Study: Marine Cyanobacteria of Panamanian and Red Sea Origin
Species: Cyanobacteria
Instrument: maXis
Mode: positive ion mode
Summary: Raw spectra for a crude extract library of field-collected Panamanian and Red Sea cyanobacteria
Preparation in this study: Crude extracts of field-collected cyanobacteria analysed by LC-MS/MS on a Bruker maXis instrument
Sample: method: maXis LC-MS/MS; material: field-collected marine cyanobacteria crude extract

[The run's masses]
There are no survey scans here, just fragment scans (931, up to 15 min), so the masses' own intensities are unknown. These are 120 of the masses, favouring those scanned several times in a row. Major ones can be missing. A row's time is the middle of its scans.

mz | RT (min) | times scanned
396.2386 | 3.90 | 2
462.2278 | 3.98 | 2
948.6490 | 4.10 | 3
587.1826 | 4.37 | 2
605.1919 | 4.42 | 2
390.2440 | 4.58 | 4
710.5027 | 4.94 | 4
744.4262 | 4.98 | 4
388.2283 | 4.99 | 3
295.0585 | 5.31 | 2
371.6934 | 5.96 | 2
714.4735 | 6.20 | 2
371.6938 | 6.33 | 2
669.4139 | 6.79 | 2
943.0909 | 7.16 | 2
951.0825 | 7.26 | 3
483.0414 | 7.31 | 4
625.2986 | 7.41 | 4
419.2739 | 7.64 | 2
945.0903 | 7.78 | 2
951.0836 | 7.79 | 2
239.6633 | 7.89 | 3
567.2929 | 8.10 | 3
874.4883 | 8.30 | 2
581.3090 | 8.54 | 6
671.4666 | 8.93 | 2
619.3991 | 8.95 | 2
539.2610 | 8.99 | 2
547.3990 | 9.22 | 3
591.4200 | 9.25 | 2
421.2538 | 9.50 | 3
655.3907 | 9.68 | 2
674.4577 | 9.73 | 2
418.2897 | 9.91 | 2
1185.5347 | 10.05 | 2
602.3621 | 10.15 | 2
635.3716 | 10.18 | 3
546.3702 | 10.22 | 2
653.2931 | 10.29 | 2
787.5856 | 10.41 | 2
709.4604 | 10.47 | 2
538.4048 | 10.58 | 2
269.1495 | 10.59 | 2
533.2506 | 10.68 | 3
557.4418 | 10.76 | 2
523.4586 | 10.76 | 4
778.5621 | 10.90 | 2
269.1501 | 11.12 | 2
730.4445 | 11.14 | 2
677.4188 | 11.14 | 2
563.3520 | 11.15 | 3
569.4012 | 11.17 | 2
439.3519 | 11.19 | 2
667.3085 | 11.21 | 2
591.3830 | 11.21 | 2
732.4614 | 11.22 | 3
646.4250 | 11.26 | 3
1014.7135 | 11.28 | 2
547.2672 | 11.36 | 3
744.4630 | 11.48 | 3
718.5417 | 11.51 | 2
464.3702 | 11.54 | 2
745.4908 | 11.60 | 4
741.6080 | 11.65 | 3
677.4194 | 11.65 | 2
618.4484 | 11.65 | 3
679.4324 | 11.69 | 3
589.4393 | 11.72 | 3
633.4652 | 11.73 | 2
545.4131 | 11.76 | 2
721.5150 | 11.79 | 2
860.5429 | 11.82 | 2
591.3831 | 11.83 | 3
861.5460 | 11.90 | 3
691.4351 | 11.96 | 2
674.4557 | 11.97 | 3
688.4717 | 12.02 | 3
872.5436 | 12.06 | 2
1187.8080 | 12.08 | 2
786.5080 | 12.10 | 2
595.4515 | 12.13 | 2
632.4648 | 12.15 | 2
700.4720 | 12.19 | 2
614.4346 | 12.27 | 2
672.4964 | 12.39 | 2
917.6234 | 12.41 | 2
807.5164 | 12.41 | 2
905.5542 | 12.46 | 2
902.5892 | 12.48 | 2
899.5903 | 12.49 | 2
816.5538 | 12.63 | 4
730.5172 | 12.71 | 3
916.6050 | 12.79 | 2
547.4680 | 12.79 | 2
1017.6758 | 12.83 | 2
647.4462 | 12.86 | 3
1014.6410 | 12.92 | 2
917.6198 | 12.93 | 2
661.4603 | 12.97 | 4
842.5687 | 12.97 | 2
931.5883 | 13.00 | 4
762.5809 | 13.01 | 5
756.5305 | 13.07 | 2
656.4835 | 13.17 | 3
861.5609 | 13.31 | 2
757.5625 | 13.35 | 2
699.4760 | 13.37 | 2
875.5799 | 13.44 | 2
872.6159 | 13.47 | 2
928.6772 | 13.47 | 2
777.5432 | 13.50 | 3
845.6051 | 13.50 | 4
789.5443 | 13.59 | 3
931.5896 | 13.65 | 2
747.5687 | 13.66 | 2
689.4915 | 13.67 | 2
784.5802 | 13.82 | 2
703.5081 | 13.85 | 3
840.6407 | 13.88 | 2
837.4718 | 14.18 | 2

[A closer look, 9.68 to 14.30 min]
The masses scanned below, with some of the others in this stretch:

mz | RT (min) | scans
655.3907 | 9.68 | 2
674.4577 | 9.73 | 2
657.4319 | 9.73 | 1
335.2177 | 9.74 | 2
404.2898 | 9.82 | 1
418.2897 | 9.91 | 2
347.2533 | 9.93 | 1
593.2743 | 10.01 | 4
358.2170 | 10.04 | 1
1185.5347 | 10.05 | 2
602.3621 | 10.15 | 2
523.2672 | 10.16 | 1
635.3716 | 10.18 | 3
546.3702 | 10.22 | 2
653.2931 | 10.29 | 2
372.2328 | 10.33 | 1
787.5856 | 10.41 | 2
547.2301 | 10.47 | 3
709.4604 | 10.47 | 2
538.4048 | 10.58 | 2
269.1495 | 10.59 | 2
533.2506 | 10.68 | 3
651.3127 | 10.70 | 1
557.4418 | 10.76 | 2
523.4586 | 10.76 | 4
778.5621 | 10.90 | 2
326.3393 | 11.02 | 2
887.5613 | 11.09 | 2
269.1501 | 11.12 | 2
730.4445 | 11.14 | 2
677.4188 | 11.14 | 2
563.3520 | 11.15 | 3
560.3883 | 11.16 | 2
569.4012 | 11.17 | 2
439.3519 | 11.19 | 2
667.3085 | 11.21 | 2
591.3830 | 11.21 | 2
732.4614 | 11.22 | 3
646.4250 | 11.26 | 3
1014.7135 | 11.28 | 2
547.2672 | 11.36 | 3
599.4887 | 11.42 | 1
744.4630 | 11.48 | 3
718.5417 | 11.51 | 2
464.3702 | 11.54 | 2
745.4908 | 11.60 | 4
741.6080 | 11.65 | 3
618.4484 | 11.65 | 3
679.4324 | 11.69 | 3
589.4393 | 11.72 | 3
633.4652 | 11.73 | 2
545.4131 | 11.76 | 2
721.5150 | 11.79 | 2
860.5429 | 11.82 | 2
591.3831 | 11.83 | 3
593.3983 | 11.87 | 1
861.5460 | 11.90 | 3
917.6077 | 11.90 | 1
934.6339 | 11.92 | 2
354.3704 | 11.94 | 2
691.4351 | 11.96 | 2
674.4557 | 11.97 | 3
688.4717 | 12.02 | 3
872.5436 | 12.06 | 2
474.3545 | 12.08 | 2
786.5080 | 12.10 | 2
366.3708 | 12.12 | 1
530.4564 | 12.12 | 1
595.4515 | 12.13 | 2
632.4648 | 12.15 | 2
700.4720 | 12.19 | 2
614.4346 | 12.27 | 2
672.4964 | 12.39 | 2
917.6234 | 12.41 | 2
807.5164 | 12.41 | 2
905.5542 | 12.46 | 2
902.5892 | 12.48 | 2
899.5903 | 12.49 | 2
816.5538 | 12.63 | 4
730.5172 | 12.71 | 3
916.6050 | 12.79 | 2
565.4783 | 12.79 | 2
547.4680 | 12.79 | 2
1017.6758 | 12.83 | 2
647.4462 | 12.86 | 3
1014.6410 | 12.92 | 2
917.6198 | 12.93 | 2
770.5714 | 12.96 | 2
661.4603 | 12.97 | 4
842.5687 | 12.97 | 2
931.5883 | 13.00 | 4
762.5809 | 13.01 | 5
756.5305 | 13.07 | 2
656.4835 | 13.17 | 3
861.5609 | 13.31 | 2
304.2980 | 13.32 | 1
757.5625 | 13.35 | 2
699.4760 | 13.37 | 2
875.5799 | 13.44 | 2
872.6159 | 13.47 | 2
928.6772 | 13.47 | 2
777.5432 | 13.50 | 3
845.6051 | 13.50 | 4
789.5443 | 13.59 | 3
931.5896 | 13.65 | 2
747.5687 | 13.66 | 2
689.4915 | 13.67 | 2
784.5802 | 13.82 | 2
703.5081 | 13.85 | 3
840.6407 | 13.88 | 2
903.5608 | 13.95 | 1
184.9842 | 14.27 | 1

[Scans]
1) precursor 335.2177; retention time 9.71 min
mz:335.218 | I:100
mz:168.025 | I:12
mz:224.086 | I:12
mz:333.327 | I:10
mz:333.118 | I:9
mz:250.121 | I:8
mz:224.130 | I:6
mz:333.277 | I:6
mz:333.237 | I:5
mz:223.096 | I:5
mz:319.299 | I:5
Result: Ion formula probably C18H32NaO4+. This ion alone may not settle the call.

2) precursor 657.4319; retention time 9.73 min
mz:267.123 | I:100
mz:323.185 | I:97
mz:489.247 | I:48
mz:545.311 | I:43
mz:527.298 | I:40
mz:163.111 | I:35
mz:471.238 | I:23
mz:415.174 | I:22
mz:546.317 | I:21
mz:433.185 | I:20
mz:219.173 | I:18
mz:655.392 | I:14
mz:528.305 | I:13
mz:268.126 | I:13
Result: Tentatively CC(C)(C)c1cc(CCC(=O)OCC(CO)(CO)COC(=O)CCc2cc(C(C)(C)C)c(O)c(C(C)(C)C)c2)cc(C(C)(C)C)c1O (C39H60O8, [M+H]+).
Peak assignments: 163.111: C11H15O+; 219.173: C15H23O+; 267.123: C14H19O5+; 323.185: C18H27O5+; 415.174: C23H27O7+; 433.185: C23H29O8+; 471.238: C27H35O7+ loss of C12H26O; 489.247: C27H37O8+ loss of C12H24; 527.298: C31H43O7+ loss of C8H18O; 545.311: C31H45O8+ loss of C8H16
Chance of each structure for C39H60O8 [M+H]+: CC(C)(C)c1cc(CCC(=O)OCC(CO)(CO)COC(=O)CCc2cc(C(C)(C)C)c(O)c(C(C)(C)C)c2)cc(C(C)(C)C)c1O 0.58; CC(C)(C)c1cc(CCC(=O)OCC(C)(COC(=O)CCc2cc(C(C)(C)C)c(O)c(C(C)(C)C)c2)C(O)O)cc(C(C)(C)C)c1O 0.04; other 0.38

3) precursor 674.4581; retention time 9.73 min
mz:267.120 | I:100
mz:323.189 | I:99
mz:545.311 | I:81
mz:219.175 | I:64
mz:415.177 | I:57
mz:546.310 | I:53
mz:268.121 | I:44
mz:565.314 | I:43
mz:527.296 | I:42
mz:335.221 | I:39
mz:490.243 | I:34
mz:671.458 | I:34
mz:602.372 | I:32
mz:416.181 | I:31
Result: Comes out with scan 2, and the two masses fit one molecule, C39H60O8, as [M+H]+ there and [M+NH4]+ here. So this ion is probably C39H64NO8+.
Peak assignments: 219.175: C15H23O+; 267.120: C14H19O5+; 335.221: C20H31O4+; 490.243: C26H36NO8+ loss of C13H28; 545.311: C31H45O8+ loss of C8H19N; 546.310: C30H44NO8+ loss of C9H20; 602.372: C34H52NO8+ loss of C5H12

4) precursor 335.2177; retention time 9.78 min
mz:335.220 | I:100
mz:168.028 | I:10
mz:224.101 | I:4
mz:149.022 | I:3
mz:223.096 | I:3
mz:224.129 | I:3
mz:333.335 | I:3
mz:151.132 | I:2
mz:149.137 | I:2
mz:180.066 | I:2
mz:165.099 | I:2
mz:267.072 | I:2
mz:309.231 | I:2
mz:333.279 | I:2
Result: Ion formula probably C18H32NaO4+. This ion alone may not settle the call.

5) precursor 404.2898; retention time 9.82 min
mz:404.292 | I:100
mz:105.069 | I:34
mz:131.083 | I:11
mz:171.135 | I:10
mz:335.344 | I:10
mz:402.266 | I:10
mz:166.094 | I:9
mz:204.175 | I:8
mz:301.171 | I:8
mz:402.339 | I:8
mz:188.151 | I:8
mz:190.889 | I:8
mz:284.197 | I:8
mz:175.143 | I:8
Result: Ion formula probably C26H39NNaO+. This ion alone may not settle the call.

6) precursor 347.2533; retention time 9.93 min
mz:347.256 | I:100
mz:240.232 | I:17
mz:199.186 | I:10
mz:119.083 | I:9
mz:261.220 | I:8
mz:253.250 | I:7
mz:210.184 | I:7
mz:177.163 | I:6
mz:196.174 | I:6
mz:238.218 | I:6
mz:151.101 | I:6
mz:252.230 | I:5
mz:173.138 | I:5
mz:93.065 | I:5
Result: Ion formula probably C20H36NaO3+. This ion alone may not settle the call.

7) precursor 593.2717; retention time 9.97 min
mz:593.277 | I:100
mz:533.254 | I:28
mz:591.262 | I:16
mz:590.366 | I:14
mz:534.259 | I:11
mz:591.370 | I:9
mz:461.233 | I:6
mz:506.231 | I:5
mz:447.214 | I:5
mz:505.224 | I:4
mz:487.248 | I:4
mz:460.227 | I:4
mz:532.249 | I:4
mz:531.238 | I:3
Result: Ion formula probably C32H42NaO9+.
Peak assignments: 447.214: C26H32NaO5+ loss of C6H10O4; 593.277: precursor

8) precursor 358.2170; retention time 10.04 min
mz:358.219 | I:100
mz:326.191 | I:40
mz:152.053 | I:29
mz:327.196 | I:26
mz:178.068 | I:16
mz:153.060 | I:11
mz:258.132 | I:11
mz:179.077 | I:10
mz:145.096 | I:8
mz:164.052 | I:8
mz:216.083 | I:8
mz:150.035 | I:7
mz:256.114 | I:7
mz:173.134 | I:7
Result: Likely formula C22H31NOS ([M+H]+, ion C22H32NOS+). A better scan would help confirm this.
Peak assignments: 152.053: C8H10NS+; 164.052: C9H10NS+ loss of C13H22O; 178.068: C10H12NS+ loss of C12H20O; 216.083: C13H14NS+ loss of C9H18O; 256.114: C16H18NS+ loss of C6H14O; 258.132: C16H20NS+ loss of C6H12O; 326.191: C21H28NS+ loss of CH4O; 358.219: precursor
Chance of each structure for C22H31NOS [M+H]+: C=CCC(CCC=CC=CCCC=Cc1csc(C2CC2C)n1)OC (in silico) 0.07; C=CCC(O)CCC(C)=CC=CCCC=Cc1csc(C2CC2C)n1 0.06; other 0.87

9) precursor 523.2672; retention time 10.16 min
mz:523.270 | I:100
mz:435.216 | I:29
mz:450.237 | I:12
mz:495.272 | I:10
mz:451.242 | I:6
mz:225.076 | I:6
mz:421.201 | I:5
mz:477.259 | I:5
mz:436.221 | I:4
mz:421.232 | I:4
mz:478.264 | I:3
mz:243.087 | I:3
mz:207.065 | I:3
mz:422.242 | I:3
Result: Likely formula C32H34N4O3 ([M+H]+, ion C32H35N4O3+). Likely class: Tetrapyrroles and derivatives.
Peak assignments: 207.065: C12H7N4+; 225.076: C12H9N4O+; 243.087: C12H11N4O2+; 421.201: C27H25N4O+ loss of C5H10O2; 421.232: C29H29N2O+ loss of C3H6N2O2; 435.216: C28H27N4O+ loss of C4H8O2; 495.272: C31H35N4O2+ loss of CO; 523.270: precursor

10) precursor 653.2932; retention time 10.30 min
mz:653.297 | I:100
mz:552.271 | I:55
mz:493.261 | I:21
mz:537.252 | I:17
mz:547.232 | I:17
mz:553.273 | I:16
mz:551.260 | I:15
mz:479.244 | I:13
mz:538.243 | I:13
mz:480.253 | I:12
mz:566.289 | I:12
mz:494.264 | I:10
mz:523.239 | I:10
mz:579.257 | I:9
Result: Ion formula probably C37H41N4O7+. A better scan would help confirm this.
Peak assignments: 537.252: C32H33N4O4+ loss of C5H8O3; 547.232: C33H31N4O4+ loss of C4H10O3; 579.257: C34H35N4O5+ loss of C3H6O2; 653.297: precursor

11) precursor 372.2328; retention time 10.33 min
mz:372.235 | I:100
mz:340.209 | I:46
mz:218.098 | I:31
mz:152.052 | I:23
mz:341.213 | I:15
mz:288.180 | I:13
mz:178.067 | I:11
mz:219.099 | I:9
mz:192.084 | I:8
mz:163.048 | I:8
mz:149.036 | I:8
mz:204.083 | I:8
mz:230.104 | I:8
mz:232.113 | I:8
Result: Ion formula probably C23H34NOS+.
Peak assignments: 152.052: C8H10NS+; 192.084: C11H14NS+ loss of C12H20O; 218.098: C13H16NS+ loss of C10H18O; 232.113: C14H18NS+ loss of C9H16O; 288.180: C18H26NS+ loss of C5H8O; 340.209: C22H30NS+ loss of CH4O; 372.235: precursor
Chance of each structure for C23H33NOS [M+H]+: C=CCC(CCC(C)=CC=CCCC=Cc1csc(C2CC2C)n1)OC 0.38; C=CCC(CCC(C)=CC=CCCC=Cc1nc(C2CC2C)cs1)OC 0.05; other 0.57

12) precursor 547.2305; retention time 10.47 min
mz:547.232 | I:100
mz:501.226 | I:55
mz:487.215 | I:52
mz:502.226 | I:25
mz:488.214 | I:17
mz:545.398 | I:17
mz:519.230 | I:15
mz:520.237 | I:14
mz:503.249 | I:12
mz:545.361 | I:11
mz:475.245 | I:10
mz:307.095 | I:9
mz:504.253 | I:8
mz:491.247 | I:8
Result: Ion formula probably C30H36NaO8+.
Peak assignments: 487.215: C30H31O6+; 501.226: C29H34NaO6+ loss of CH2O2; 519.230: C29H36NaO7+ loss of CO; 547.232: precursor

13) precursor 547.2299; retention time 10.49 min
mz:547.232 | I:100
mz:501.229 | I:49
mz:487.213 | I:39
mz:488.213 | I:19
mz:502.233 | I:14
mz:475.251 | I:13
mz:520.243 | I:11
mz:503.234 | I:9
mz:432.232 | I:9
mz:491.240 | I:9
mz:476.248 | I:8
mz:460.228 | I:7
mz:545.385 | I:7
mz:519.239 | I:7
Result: Ion formula probably C30H36NaO8+.
Peak assignments: 501.229: C29H34NaO6+ loss of CH2O2; 519.239: C29H36NaO7+ loss of CO; 547.232: precursor

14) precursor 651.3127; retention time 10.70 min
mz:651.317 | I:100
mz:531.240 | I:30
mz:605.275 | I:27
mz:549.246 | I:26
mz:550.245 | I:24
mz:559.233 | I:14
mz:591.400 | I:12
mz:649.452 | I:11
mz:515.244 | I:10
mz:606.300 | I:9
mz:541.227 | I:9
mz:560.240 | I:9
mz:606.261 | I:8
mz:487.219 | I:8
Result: Likely formula C38H42N4O6 ([M+H]+, ion C38H43N4O6+). A better scan would help confirm this.
Peak assignments: 531.240: C33H31N4O3+ loss of C5H12O3; 549.246: C33H33N4O4+ loss of C5H10O2; 550.245: C37H32N3O2+; 560.240: C36H34NO5+ loss of C2H9N3O; 605.275: C36H37N4O5+ loss of C2H6O; 606.261: C36H36N3O6+ loss of C2H7N; 606.300: C37H40N3O5+ loss of CH3NO; 651.317: precursor

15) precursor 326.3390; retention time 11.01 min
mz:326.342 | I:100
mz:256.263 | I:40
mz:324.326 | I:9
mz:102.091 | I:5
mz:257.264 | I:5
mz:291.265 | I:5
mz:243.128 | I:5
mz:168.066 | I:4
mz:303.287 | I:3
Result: Tentatively amylamine-C16:0, CCCCCCCCCCCCCCCC(=O)NCCCCC or a related isomer (C21H43NO, [M+H]+).
Peak assignments: 102.091: C5H12NO+; 256.263: C16H34NO+ loss of C5H10; 326.342: precursor

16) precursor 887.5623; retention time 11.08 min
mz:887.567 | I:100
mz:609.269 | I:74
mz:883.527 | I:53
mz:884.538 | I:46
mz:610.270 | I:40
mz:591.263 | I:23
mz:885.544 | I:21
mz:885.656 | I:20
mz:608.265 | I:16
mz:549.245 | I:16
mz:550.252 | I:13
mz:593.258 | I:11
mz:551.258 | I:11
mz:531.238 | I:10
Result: Ion formula probably C55H75N4O6+.

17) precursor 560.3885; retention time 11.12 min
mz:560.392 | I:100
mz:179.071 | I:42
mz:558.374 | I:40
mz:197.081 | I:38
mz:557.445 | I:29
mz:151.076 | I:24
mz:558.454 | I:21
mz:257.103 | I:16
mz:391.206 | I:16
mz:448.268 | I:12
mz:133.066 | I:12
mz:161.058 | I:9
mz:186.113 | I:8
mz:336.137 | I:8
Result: Ion formula probably C31H55NNaO6+.
Peak assignments: 133.066: C9H9O+; 151.076: C9H11O2+; 161.058: C8H10NaO2+; 179.071: C10H11O3+; 186.113: C9H16NO3+; 257.103: C12H17O6+; 391.206: C20H32NaO6+ loss of C11H23N; 448.268: C23H39NNaO6+ loss of C8H16; 560.392: precursor

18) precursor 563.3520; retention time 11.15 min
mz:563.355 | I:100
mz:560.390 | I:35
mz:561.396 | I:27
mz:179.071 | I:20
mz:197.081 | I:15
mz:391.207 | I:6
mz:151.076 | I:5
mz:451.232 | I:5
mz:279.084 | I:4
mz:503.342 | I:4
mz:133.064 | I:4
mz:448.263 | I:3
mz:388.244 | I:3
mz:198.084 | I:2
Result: Ion formula probably C30H52NaO8+.
Peak assignments: 151.076: C9H11O2+; 179.071: C10H11O3+; 197.081: C10H13O4+; 391.207: C20H32NaO6+ loss of C10H20O2; 451.232: C22H36NaO8+ loss of C8H16; 503.342: C30H47O6+; 563.355: precursor

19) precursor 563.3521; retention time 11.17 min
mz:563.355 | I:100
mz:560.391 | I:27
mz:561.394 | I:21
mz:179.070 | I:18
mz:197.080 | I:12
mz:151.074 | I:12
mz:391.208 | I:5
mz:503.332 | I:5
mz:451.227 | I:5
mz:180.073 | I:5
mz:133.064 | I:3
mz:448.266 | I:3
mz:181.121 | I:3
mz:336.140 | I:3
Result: Ion formula probably C30H52NaO8+.
Peak assignments: 179.070: C10H11O3+; 391.208: C20H32NaO6+ loss of C10H20O2; 451.227: C22H36NaO8+ loss of C8H16; 503.332: C28H48NaO6+ loss of C2H4O2; 563.355: precursor

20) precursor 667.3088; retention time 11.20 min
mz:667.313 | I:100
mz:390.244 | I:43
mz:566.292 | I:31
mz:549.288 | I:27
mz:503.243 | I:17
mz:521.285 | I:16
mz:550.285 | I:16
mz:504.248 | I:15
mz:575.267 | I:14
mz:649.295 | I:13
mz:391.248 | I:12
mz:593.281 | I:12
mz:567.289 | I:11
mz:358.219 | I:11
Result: Likely formula C38H42N4O7 ([M+H]+, ion C38H43N4O7+).
Peak assignments: 567.289: C35H39N2O5+ loss of C3H4N2O2; 575.267: C35H35N4O4+ loss of C3H8O3; 593.281: C35H37N4O5+ loss of C3H6O2; 649.295: C38H41N4O6+ loss of H2O; 667.313: precursor
Chance of each structure for C38H42N4O7 [M+H]+: C=Cc1c(C)c2cc3nc(c4c5nc(cc6[nH]c(cc1[nH]2)c(C)c6CC)C(C)=C5C(=O)OC4(O)C(=O)OCC)C(CCC(=O)OCC)C3C 0.44; COC(=O)CCC1=C(C)C2=NC1=CC1=NC(=Cc3[nH]c(c(=C(C)O)c3C)=CC3=NC(=C2)C(CCC(=O)OC)=C3C)C(C)=C1CCC(=O)OC 0.06; CCOC(=O)CC(O)=c1c(C)c2[nH]c1=CC1=NC(=CC3=NC(=CC4=NC(=C2)C(C)=C4CCC(=O)OC)C(CCC(=O)OC)=C3C)C(C)=C1C 0.04; other 0.46

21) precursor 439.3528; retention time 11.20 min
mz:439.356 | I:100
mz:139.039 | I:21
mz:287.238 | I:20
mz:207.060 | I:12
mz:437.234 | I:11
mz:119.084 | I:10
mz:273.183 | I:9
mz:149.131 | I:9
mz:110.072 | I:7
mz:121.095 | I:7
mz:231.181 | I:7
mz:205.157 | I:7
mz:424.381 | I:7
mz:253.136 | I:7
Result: Ion formula probably C30H47O2+. A better scan would help confirm this.

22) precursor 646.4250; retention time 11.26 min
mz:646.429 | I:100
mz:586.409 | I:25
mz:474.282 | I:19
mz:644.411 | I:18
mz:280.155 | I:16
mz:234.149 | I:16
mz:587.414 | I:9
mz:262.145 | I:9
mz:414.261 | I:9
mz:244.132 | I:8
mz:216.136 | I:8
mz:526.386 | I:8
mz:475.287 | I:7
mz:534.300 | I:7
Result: Ion formula probably C35H61NNaO8+.
Peak assignments: 262.145: C15H20NO3+; 414.261: C23H37NNaO4+; 474.282: C25H41NNaO6+ loss of C10H20O2; 534.300: C27H45NNaO8+ loss of C8H16; 586.409: C33H57NNaO6+ loss of C2H4O2; 646.429: precursor

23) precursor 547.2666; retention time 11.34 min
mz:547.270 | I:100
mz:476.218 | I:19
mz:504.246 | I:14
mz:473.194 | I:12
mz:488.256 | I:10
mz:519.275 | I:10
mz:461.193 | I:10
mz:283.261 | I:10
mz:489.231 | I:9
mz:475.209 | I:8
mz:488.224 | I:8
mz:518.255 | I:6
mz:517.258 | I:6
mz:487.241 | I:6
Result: Ion formula probably C31H40NaO7+.
Peak assignments: 473.194: C27H30NaO6+ loss of C4H10O; 487.241: C29H36NaO5+ loss of C2H4O2; 517.258: C30H38NaO6+ loss of CH2O; 519.275: C30H40NaO6+ loss of CO; 547.270: precursor

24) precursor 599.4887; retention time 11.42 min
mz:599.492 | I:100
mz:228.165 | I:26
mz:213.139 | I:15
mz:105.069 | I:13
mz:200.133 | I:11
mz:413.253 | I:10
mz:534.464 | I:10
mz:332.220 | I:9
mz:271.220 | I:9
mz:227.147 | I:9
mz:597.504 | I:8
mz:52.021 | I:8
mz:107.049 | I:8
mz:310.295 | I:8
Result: Ion formula probably C35H67O7+. This ion alone may not settle the call.

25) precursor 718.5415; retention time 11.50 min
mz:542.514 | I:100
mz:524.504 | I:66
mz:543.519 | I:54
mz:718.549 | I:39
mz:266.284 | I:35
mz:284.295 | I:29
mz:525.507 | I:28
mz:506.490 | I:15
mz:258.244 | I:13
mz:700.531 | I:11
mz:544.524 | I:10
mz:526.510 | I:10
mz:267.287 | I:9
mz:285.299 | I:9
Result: Likely CCCCCCCCCCCCCCCC(O)C(COC1OC(C(=O)O)C(O)C(O)C1O)NC(=O)C(O)CCCCCCCCCCCCC or a close isomer (C39H75NO10, [M+H]+). Likely class: Sphingolipids.
Peak assignments: 258.244: C15H32NO2+; 266.284: C18H36N+; 284.295: C18H38NO+; 506.490: C33H64NO2+; 524.504: C33H66NO3+ loss of C6H10O7; 542.514: C33H68NO4+ loss of C6H8O6; 543.519: C37H67O2+; 700.531: C39H74NO9+ loss of H2O; 718.549: precursor

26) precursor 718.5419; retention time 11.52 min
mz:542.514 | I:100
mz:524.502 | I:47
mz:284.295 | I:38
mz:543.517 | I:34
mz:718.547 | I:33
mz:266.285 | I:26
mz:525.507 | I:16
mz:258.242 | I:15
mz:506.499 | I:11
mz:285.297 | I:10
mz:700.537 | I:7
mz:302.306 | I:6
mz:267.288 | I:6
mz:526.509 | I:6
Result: Likely CCCCCCCCCCCCCCCC(O)C(COC1OC(C(=O)O)C(O)C(O)C1O)NC(=O)C(O)CCCCCCCCCCCCC or a close isomer (C39H75NO10, [M+H]+). Likely class: Sphingolipids.
Peak assignments: 258.242: C15H32NO2+; 266.285: C18H36N+; 284.295: C18H38NO+; 302.306: C18H40NO2+; 506.499: C33H64NO2+; 524.502: C33H66NO3+ loss of C6H10O7; 542.514: C33H68NO4+ loss of C6H8O6; 700.537: C39H74NO9+ loss of H2O; 718.547: precursor

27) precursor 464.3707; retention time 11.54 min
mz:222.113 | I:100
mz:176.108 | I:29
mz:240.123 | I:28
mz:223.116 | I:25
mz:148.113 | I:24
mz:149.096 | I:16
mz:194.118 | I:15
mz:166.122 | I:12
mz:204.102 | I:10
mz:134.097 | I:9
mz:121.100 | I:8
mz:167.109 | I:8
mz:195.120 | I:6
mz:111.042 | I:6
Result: Composition C28H50NO4+; not identified further. Likely class: Fatty Acyls.
Peak assignments: 121.100: C9H13+; 134.097: C9H12N+; 148.113: C10H14N+; 149.096: C10H13O+; 166.122: C10H16NO+; 176.108: C11H14NO+; 194.118: C11H16NO2+; 204.102: C12H14NO2+; 222.113: C12H16NO3+; 240.123: C12H18NO4+

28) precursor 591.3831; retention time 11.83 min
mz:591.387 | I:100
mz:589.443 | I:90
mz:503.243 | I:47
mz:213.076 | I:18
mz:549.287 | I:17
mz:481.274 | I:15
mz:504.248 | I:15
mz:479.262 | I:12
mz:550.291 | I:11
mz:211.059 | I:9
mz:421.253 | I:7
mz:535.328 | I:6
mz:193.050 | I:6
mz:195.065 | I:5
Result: Ion formula probably C32H56NaO8+. A better scan would help confirm this.

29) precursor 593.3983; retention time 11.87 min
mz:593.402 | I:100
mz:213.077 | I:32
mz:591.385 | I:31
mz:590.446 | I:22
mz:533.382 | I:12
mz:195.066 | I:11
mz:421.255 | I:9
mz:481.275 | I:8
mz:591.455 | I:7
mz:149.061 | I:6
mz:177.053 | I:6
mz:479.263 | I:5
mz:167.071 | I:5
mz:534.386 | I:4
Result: Ion formula probably C32H58NaO8+.
Peak assignments: 149.061: C9H9O2+; 167.071: C9H11O3+; 195.066: C10H11O4+; 213.077: C10H13O5+; 421.255: C22H38NaO6+ loss of C10H20O2; 479.263: C24H40NaO8+ loss of C8H18; 481.275: C24H42NaO8+ loss of C8H16; 533.382: C30H54NaO6+ loss of C2H4O2; 593.402: precursor
Chance of each structure for C32H58O8 [M+Na]+: tris(2-ethylhexyl) 2-acetyloxypropane-1,2,3-tricarboxylate, CCCCC(CC)COC(=O)CC(CC(=O)OCC(CC)CCCC)(OC(C)=O)C(=O)OCC(CC)CCCC 0.20; CC(=O)OC(CC(=O)OCCCCCC(C)C)(CC(=O)OCCCCCC(C)C)C(=O)OCCCCCC(C)C 0.08; other 0.72

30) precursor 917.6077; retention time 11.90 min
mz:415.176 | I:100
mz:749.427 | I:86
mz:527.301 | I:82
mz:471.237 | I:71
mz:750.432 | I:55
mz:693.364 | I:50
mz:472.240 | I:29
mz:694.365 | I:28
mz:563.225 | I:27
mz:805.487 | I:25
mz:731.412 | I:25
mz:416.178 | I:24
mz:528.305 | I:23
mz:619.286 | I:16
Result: Tentatively CC(C)(C)c1cc(CCC(=O)OCC(CO)(COC(=O)CCc2cc(C(C)(C)C)c(O)c(C(C)(C)C)c2)COC(=O)CCc2cc(C(C)(C)C)c(O)c(C(C)(C)C)c2)cc(C(C)(C)C)c1O (C56H84O10, [M+H]+).
Peak assignments: 415.176: C23H27O7+; 527.301: C31H43O7+; 563.225: C32H35O9+; 619.286: C36H43O9+; 693.364: C40H53O10+; 731.412: C44H59O9+ loss of C12H26O; 749.427: C44H61O10+ loss of C12H24; 805.487: C48H69O10+ loss of C8H16
Chance of each structure for C56H84O10 [M+H]+: CC(C)(C)c1cc(CCC(=O)OCC(CO)(COC(=O)CCc2cc(C(C)(C)C)c(O)c(C(C)(C)C)c2)COC(=O)CCc2cc(C(C)(C)C)c(O)c(C(C)(C)C)c2)cc(C(C)(C)C)c1O 0.66; other 0.34

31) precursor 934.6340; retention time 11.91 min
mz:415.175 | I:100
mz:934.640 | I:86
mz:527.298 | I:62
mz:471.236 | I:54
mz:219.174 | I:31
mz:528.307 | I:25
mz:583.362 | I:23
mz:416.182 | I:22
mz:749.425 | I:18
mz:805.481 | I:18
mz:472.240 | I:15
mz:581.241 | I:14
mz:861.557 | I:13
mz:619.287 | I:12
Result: Comes out with scan 30, and the two masses fit one molecule, C56H84O10, as [M+H]+ there and [M+NH4]+ here. The ion is then C56H88NO10+.
Peak assignments: 219.174: C15H23O+; 415.175: C23H27O7+; 527.298: C31H43O7+; 528.307: C34H42NO4+; 581.241: C32H37O10+; 583.362: C35H51O7+; 749.425: C44H61O10+ loss of C12H27N; 805.481: C48H69O10+ loss of C8H19N; 861.557: C52H77O10+ loss of C4H11N; 934.640: precursor

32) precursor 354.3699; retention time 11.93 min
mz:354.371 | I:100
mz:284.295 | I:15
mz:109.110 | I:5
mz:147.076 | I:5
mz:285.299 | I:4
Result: Tentatively amylamine-C18:0, CCCCCCCCCCCCCCCCCC(=O)NCCCCC or a related isomer (C23H47NO, [M+H]+).
Peak assignments: 284.295: C18H38NO+ loss of C5H10; 354.371: precursor
Chance of each structure for C23H47NO [M+H]+: amylamine-C18:0, CCCCCCCCCCCCCCCCCC(=O)NCCCCC 0.30; other 0.70

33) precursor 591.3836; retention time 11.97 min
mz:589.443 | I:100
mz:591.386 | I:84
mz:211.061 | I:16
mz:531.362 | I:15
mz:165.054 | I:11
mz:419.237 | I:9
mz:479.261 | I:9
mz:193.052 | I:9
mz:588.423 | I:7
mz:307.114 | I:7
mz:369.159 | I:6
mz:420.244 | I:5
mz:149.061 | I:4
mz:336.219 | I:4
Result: Ion formula probably C32H56NaO8+.

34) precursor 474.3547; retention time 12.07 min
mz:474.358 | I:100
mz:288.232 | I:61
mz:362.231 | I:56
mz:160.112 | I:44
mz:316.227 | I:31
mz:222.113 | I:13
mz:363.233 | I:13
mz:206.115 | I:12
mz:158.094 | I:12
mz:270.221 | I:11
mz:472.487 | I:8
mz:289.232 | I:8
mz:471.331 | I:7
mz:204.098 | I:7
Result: Ion formula probably C29H48NO4+. Likely class: Piperidines.
Peak assignments: 160.112: C11H14N+; 222.113: C12H16NO3+; 270.221: C19H28N+; 288.232: C19H30NO+ loss of C10H18O3; 316.227: C20H30NO2+ loss of C9H18O2; 362.231: C21H32NO4+ loss of C8H16; 474.358: precursor

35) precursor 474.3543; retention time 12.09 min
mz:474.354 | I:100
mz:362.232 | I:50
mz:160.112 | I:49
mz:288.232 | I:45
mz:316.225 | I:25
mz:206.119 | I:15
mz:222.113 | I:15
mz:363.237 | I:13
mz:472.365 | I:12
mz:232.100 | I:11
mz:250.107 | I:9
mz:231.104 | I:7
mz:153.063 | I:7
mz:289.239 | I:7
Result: Composition C29H48NO4+; not identified further.
Peak assignments: 160.112: C11H14N+; 206.119: C12H16NO2+; 222.113: C12H16NO3+; 250.107: C13H16NO4+; 288.232: C19H30NO+ loss of C10H18O3; 289.239: C16H33O4+ loss of C13H15N; 316.225: C20H30NO2+ loss of C9H18O2; 362.232: C21H32NO4+ loss of C8H16; 474.354: precursor

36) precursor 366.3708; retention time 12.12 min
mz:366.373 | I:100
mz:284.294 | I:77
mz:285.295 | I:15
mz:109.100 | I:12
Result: Composition C24H48NO+; not identified further.
Peak assignments: 109.100: C8H13+; 284.294: C18H38NO+ loss of C6H10; 366.373: precursor

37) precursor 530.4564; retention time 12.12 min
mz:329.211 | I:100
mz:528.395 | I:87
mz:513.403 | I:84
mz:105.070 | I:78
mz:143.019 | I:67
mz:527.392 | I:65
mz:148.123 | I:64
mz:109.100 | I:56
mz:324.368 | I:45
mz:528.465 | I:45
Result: Ion formula probably C34H60NO3+. This ion alone may not settle the call.

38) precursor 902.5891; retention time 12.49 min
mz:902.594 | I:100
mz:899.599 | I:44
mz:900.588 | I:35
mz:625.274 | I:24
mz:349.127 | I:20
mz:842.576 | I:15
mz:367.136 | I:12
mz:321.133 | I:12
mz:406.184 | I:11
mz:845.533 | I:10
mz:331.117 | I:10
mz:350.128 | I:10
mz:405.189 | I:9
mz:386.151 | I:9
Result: Ion formula probably C56H77N4O6+. What was isolated is the M+1 isotope of that ion.

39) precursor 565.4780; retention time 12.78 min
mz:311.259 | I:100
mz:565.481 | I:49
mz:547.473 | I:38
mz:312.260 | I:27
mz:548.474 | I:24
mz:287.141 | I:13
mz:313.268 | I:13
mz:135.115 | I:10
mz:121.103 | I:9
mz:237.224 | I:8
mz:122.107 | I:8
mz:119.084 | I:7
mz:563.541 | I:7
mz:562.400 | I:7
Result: Likely formula C35H64O5 ([M+H]+, ion C35H65O5+). Likely class: Glycerolipids.
Peak assignments: 119.084: C9H11+; 121.103: C9H13+; 135.115: C10H15+; 237.224: C16H29O+; 311.259: C19H35O3+; 547.473: C35H63O4+ loss of H2O; 565.481: precursor

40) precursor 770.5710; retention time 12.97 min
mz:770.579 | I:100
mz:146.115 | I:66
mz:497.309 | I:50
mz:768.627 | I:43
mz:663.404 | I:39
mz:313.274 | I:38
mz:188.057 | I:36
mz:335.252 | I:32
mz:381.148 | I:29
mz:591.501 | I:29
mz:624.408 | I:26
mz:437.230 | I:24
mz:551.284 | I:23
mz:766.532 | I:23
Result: Ion formula probably C43H81NO8P+.

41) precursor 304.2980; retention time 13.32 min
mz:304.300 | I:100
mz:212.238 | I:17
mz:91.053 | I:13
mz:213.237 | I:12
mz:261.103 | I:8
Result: Composition C21H38N+; not identified further.
Peak assignments: 91.053: C7H7+; 212.238: C14H30N+ loss of C7H8; 304.300: precursor

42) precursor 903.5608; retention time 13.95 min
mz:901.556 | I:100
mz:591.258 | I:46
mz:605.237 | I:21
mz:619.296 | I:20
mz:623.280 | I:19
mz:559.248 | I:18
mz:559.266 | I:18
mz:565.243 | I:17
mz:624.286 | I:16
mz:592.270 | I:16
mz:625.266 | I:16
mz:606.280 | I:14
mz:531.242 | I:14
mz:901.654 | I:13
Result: Ion formula probably C55H75N4O7+. A better scan would help confirm this.
Peak assignments: 565.243: C33H33N4O5+; 591.258: C35H35N4O5+; 592.270: C37H38NO6+; 605.237: C35H33N4O6+; 606.280: C38H40NO6+; 619.296: C37H39N4O5+; 625.266: C35H37N4O7+

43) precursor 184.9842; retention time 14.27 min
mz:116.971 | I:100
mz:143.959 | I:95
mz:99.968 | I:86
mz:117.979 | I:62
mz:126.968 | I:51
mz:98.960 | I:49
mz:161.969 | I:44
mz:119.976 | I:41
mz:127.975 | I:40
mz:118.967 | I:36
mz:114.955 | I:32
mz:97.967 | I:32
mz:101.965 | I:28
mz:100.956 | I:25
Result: Reads as inorganic or metal-containing ion.

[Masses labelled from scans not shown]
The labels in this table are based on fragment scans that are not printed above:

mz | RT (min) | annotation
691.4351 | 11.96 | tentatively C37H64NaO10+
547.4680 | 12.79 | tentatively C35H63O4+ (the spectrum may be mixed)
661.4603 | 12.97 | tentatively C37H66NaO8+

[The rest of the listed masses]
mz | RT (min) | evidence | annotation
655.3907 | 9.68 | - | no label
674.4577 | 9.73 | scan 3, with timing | probably [M+NH4]+ of the molecule that gives 657.4319 (C39H60O8), usually a lab contaminant
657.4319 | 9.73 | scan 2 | tentatively CC(C)(C)c1cc(CCC(=O)OCC(CO)(CO)COC(=O)CCc2cc(C(C)(C)C)c(O)c(C(C)(C)C)c2)cc(C(C)(C)C)c1O, C39H60O8 [M+H]+, usually a lab contaminant
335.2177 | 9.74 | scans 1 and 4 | tentatively C18H32NaO4+
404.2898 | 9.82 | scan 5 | tentatively C26H39NNaO+
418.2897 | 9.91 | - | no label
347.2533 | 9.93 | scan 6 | tentatively C20H36NaO3+
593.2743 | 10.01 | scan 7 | tentatively C32H42NaO9+
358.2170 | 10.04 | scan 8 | probably C22H31NOS [M+H]+
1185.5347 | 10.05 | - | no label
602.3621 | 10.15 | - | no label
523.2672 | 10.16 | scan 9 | probably C32H34N4O3 [M+H]+
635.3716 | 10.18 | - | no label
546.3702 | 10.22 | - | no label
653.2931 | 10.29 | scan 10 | tentatively C37H41N4O7+
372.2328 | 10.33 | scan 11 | tentatively C23H34NOS+
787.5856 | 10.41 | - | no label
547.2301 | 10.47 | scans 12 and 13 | tentatively C30H36NaO8+
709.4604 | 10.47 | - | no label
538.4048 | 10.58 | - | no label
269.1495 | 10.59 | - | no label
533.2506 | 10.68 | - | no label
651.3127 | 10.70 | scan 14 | probably C38H42N4O6 [M+H]+
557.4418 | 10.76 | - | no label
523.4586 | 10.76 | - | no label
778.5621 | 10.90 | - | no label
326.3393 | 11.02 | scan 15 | tentatively amylamine-C16:0 or an isomer, C21H43NO [M+H]+, usually a lab contaminant
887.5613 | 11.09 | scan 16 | tentatively C55H75N4O6+
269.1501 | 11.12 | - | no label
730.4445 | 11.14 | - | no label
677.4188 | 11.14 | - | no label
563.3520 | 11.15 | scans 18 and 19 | tentatively C30H52NaO8+
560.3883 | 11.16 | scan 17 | tentatively C31H55NNaO6+
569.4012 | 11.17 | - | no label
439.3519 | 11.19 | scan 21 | tentatively C30H47O2+
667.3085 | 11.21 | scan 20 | probably C38H42N4O7 [M+H]+
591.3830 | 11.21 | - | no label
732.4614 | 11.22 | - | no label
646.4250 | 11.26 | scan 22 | tentatively C35H61NNaO8+
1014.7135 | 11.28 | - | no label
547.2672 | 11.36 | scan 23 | tentatively C31H40NaO7+
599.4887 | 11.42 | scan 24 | tentatively C35H67O7+
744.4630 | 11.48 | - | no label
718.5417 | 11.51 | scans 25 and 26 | likely CCCCCCCCCCCCCCCC(O)C(COC1OC(C(=O)O)C(O)C(O)C1O)NC(=O)C(O)CCCCCCCCCCCCC or an isomer, C39H75NO10 [M+H]+
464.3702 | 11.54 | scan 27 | C28H50NO4+
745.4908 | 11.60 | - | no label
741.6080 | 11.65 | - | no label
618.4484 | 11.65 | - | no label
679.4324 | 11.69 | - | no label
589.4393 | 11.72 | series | likely a PEG-type polymer or detergent, one of a series 44.026 Da apart in neutral mass
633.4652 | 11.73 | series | likely a PEG-type polymer or detergent, one of a series 44.026 Da apart in neutral mass
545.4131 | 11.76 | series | likely a PEG-type polymer or detergent, one of a series 44.026 Da apart in neutral mass
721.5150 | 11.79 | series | likely a PEG-type polymer or detergent, one of a series 44.026 Da apart in neutral mass
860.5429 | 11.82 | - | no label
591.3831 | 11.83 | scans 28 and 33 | tentatively C32H56NaO8+
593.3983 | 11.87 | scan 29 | tentatively C32H58NaO8+
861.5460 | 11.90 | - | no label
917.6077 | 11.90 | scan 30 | tentatively CC(C)(C)c1cc(CCC(=O)OCC(CO)(COC(=O)CCc2cc(C(C)(C)C)c(O)c(C(C)(C)C)c2)COC(=O)CCc2cc(C(C)(C)C)c(O)c(C(C)(C)C)c2)cc(C(C)(C)C)c1O, C56H84O10 [M+H]+, usually a lab contaminant
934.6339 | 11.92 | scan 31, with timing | probably [M+NH4]+ of the molecule that gives 917.6077 (C56H84O10), usually a lab contaminant
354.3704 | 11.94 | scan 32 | tentatively amylamine-C18:0 or an isomer, C23H47NO [M+H]+
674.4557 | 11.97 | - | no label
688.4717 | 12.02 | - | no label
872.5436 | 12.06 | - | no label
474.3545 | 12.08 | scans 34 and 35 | tentatively C29H48NO4+
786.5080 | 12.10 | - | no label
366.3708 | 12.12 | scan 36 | C24H48NO+
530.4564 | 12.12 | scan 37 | tentatively C34H60NO3+
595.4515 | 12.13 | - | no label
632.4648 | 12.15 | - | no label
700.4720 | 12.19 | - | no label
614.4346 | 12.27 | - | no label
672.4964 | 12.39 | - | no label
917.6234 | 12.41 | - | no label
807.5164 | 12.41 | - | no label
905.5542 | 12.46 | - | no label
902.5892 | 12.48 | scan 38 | perhaps an isotope peak of C56H77N4O6+
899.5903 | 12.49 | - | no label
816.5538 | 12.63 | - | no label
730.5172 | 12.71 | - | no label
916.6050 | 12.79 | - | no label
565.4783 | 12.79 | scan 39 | probably C35H64O5 [M+H]+
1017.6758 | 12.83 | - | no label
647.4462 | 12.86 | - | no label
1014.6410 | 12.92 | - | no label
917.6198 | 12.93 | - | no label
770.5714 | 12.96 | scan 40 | tentatively C43H81NO8P+
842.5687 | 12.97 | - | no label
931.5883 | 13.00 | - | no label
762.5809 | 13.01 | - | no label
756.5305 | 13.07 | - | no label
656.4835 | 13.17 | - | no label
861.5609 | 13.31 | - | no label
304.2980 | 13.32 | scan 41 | C21H38N+
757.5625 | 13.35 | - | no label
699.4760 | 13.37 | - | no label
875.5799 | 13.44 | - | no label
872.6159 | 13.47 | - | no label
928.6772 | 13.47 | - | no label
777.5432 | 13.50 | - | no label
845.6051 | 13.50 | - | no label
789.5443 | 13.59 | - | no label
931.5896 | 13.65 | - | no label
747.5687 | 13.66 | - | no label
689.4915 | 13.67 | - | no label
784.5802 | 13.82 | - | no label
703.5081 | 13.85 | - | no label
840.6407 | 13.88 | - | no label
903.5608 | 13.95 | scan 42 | tentatively C55H75N4O7+
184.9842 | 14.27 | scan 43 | probably an inorganic or metal-containing ion

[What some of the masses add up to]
- At 9.73 min, 2 masses probably come from one molecule, tentatively CC(C)(C)c1cc(CCC(=O)OCC(CO)(CO)COC(=O)CCc2cc(C(C)(C)C)c(O)c(C(C)(C)C)c2)cc(C(C)(C)C)c1O (C39H60O8), usually a lab contaminant: 657.4319 [M+H]+ and 674.4577 [M+NH4]+.
- At 11.90 min, 2 masses probably come from one molecule, tentatively CC(C)(C)c1cc(CCC(=O)OCC(CO)(COC(=O)CCc2cc(C(C)(C)C)c(O)c(C(C)(C)C)c2)COC(=O)CCc2cc(C(C)(C)C)c(O)c(C(C)(C)C)c2)cc(C(C)(C)C)c1O (C56H84O10), usually a lab contaminant: 917.6077 [M+H]+ and 934.6339 [M+NH4]+.